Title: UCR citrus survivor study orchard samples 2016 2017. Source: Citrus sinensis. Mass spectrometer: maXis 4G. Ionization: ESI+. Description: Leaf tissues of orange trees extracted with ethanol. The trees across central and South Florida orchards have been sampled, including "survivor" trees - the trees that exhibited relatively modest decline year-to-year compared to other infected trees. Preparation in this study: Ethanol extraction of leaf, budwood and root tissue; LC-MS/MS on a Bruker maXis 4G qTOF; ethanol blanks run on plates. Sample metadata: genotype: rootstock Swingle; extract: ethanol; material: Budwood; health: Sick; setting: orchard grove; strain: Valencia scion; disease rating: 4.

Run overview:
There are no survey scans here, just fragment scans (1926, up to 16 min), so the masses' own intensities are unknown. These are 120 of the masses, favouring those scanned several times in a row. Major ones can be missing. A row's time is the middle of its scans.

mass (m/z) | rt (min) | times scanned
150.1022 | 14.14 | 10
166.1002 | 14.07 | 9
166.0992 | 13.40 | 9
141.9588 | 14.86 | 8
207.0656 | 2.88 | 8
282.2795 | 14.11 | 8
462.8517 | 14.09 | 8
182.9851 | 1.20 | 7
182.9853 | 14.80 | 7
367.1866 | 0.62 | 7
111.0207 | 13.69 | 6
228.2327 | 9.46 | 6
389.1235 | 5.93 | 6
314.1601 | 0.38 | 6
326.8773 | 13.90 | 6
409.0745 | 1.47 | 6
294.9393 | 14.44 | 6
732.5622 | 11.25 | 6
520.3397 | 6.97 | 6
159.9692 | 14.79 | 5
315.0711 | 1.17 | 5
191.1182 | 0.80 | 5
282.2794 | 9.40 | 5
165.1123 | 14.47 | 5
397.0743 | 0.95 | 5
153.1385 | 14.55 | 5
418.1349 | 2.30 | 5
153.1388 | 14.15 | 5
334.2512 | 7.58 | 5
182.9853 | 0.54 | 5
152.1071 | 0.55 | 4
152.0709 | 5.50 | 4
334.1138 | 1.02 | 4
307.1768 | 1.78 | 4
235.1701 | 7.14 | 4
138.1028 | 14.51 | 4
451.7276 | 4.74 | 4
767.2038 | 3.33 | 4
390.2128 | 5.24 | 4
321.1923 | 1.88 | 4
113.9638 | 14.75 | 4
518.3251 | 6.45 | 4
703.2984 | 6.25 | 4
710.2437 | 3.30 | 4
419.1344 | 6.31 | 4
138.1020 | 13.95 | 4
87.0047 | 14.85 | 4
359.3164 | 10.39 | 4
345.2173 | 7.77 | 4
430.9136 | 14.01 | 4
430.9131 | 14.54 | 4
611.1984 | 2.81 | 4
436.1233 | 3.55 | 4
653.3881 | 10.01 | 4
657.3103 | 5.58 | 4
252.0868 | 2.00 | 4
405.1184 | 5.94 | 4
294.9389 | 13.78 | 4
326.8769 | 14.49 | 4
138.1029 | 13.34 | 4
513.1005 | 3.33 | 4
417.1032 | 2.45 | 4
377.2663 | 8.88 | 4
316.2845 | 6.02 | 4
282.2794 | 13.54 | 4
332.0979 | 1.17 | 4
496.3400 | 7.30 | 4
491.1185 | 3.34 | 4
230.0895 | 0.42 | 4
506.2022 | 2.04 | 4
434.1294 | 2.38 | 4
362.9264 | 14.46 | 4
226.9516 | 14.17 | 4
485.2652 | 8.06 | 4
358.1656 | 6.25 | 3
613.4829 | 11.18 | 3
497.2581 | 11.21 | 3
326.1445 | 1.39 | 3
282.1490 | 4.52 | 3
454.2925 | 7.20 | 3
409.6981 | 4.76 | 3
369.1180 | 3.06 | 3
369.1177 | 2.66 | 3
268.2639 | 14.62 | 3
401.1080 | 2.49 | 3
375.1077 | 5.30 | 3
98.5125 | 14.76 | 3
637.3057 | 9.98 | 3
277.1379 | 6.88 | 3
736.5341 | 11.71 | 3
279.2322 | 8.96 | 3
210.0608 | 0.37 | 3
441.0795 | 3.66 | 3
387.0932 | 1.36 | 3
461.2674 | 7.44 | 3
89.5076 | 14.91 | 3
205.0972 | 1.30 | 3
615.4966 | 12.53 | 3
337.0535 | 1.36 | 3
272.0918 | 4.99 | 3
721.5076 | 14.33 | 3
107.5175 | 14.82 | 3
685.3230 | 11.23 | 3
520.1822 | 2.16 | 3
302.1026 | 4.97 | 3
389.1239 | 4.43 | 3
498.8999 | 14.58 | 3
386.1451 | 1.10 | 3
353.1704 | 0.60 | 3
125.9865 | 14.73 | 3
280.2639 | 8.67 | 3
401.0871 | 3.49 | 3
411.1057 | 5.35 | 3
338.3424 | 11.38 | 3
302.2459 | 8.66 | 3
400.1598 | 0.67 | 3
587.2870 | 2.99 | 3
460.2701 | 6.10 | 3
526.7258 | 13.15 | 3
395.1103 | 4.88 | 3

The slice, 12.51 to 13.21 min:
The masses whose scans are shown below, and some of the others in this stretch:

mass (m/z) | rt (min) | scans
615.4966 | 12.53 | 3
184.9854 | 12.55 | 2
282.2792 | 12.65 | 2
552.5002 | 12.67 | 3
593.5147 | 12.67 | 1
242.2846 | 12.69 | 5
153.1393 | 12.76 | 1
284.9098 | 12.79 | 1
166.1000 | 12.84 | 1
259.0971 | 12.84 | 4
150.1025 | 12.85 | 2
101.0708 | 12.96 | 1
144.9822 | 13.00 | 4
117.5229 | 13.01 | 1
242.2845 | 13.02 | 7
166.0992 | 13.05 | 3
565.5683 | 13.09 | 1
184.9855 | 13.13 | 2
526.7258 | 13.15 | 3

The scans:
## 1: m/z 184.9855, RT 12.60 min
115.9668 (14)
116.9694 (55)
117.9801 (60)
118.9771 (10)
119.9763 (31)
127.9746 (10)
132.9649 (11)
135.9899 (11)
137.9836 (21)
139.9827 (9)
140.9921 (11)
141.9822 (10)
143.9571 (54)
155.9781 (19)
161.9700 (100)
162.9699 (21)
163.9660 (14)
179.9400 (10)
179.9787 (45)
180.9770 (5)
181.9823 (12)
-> Likely inorganic or metal-containing ion. (p = 0.80)

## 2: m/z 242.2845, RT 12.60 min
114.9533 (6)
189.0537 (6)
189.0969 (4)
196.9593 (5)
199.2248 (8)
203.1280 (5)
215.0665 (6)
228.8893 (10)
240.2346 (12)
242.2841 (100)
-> Tentative composition C16H36N+.

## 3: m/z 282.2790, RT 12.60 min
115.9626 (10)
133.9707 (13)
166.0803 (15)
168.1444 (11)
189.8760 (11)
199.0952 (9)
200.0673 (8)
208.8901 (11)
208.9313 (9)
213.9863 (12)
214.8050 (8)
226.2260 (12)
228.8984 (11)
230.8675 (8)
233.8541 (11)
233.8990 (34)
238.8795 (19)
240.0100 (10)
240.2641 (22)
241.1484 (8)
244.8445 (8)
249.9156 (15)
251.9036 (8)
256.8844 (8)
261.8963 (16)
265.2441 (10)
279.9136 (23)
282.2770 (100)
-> Tentative composition C18H36NO+. Much of the strong signal is not assigned to this ion.

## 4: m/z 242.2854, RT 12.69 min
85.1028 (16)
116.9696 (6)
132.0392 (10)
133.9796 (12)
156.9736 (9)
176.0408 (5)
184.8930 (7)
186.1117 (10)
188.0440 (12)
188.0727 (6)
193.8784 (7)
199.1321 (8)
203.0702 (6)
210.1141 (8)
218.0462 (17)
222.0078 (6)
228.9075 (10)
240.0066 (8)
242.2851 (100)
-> Tentative composition C16H36N+. This scan alone may not settle the call.

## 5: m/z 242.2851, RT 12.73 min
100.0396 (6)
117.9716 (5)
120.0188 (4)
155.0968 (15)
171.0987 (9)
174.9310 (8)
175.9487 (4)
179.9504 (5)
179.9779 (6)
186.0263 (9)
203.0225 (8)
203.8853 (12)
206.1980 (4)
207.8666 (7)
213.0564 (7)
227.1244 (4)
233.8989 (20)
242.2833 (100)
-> Tentative composition C16H36N+. This scan alone may not settle the call.

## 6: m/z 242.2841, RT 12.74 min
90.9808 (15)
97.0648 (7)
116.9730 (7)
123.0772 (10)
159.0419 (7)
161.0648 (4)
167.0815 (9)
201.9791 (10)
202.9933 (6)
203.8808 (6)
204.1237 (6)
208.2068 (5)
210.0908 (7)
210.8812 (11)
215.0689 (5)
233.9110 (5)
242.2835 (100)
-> Tentative composition C16H36N+.

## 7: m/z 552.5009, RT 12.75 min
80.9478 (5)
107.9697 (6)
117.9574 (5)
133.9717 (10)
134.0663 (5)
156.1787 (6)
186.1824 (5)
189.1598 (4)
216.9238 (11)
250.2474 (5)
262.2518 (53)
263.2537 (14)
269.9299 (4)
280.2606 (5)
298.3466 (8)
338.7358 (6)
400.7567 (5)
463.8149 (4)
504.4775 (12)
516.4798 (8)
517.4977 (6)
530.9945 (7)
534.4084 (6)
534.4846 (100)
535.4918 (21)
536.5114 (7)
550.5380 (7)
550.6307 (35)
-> Likely formula C34H65NO4 ([M+H]+, ion C34H66NO4+). (p = 0.79).
Peak assignments:
- m/z 262.2518 C18H32N+
- m/z 298.3466 C20H44N+
- m/z 504.4775 C33H62NO2+ loss of CH4O2
- m/z 516.4798 C34H62NO2+ loss of 2 H2O
- m/z 534.4846 C34H64NO3+ loss of H2O

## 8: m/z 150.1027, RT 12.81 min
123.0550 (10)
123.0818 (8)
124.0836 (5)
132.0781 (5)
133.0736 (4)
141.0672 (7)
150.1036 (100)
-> Tentative composition C8H12N3+. This scan alone may not settle the call.

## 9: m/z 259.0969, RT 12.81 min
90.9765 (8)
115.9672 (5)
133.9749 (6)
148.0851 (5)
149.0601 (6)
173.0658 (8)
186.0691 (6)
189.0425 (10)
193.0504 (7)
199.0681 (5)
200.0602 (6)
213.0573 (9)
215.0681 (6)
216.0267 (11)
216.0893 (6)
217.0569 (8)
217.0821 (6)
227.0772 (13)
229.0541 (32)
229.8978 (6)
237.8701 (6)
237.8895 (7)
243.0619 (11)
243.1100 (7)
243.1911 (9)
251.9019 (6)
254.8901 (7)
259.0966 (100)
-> Ion formula C15H15O4+; adduct and structure open. This scan alone may not settle the call.

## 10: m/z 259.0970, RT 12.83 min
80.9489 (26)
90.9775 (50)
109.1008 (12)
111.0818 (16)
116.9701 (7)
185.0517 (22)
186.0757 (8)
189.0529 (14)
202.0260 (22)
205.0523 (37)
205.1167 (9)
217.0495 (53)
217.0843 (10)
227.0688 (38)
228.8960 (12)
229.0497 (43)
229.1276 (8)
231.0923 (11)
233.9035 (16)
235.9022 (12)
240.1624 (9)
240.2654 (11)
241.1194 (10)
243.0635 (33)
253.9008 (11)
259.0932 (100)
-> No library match. Formula: undetermined. Losses from the precursor: C3H6 to 217.0495. Fragments with one fitting formula: 111.0818 C7H11O+.

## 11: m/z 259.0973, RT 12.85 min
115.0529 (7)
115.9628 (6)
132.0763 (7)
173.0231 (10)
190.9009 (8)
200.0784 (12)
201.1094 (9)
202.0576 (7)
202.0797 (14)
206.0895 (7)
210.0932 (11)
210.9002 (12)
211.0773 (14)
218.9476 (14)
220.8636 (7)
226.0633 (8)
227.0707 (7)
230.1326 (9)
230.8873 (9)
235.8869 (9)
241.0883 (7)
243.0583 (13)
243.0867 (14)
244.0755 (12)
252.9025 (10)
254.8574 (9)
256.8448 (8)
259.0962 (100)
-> Ion formula C15H15O4+; adduct and structure open. This scan alone may not settle the call.

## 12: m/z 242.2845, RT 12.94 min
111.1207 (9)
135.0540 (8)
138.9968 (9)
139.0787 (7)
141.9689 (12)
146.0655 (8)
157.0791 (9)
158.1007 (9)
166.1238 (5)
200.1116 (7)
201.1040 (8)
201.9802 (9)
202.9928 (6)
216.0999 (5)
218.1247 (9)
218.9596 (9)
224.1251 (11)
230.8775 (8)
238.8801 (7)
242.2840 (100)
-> Tentative composition C16H36N+.

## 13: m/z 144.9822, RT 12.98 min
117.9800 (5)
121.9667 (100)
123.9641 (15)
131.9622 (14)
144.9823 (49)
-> Likely inorganic or metal-containing ion. (p = 0.80)

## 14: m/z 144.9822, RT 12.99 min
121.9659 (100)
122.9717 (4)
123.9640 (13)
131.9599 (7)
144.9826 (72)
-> Likely inorganic or metal-containing ion. (p = 0.80)

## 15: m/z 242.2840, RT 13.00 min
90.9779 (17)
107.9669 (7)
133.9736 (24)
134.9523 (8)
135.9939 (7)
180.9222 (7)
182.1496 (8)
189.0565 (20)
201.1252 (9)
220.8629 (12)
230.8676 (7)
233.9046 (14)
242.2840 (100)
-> Tentative composition C16H36N+.

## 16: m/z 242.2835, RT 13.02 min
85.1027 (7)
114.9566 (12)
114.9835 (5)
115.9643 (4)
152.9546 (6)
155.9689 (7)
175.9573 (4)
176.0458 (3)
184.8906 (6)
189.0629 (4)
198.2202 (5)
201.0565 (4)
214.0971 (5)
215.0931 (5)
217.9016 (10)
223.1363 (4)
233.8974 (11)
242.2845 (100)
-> Tentative composition C16H36N+.

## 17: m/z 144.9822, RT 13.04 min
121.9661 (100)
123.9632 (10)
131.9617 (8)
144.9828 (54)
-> Likely inorganic or metal-containing ion. (p = 0.80)

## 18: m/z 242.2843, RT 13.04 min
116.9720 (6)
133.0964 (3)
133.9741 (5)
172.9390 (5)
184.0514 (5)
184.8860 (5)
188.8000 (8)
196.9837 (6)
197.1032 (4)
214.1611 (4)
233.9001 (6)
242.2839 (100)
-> Tentative composition C16H36N+.

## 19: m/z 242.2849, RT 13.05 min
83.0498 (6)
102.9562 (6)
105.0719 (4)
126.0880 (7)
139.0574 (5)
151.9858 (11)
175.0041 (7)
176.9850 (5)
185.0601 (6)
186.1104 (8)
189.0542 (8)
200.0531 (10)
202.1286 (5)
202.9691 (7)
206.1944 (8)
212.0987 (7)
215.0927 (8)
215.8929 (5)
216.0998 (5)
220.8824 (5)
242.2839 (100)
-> Tentative composition C16H36N+. This scan alone may not settle the call.

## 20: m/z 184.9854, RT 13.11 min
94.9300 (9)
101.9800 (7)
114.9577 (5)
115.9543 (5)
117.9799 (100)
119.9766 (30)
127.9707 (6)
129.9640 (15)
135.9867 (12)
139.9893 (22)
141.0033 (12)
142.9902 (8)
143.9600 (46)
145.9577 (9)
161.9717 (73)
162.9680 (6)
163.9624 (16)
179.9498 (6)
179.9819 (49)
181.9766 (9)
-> Likely inorganic or metal-containing ion. (p = 0.80)

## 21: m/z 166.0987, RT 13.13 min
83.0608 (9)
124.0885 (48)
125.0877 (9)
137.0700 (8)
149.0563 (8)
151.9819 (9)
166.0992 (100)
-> Tentative composition C8H12N3O+.

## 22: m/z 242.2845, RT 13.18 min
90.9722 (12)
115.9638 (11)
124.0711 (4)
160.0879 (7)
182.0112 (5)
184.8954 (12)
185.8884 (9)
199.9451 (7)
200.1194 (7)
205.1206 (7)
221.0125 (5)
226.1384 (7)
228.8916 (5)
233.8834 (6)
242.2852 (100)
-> Tentative composition C16H36N+.

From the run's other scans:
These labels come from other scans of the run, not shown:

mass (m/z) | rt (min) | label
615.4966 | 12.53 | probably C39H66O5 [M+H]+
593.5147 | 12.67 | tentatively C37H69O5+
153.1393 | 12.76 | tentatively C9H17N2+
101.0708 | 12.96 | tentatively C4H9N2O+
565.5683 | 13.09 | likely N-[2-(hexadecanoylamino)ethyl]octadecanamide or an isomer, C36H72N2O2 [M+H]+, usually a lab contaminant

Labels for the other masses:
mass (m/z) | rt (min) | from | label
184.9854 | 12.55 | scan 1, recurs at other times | probably an inorganic or metal-containing ion (perhaps background, or a peak's tail)
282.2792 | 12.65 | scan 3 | tentatively C18H36NO+ (the spectrum may be mixed)
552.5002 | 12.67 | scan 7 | probably C34H65NO4 [M+H]+
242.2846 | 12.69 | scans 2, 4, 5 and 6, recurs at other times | tentatively C16H36N+ (perhaps background, or a peak's tail)
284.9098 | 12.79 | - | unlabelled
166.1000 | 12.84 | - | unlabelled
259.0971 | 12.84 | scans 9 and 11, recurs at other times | probably C15H15O4+ (perhaps background, or a peak's tail)
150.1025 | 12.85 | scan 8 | tentatively C8H12N3+
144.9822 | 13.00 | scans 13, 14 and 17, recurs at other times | probably an inorganic or metal-containing ion (perhaps background, or a peak's tail)
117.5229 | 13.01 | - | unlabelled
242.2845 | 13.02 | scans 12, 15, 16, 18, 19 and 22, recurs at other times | tentatively C16H36N+ (perhaps background, or a peak's tail)
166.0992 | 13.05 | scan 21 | tentatively C8H12N3O+
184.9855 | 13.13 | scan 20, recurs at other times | probably an inorganic or metal-containing ion (perhaps background, or a peak's tail)
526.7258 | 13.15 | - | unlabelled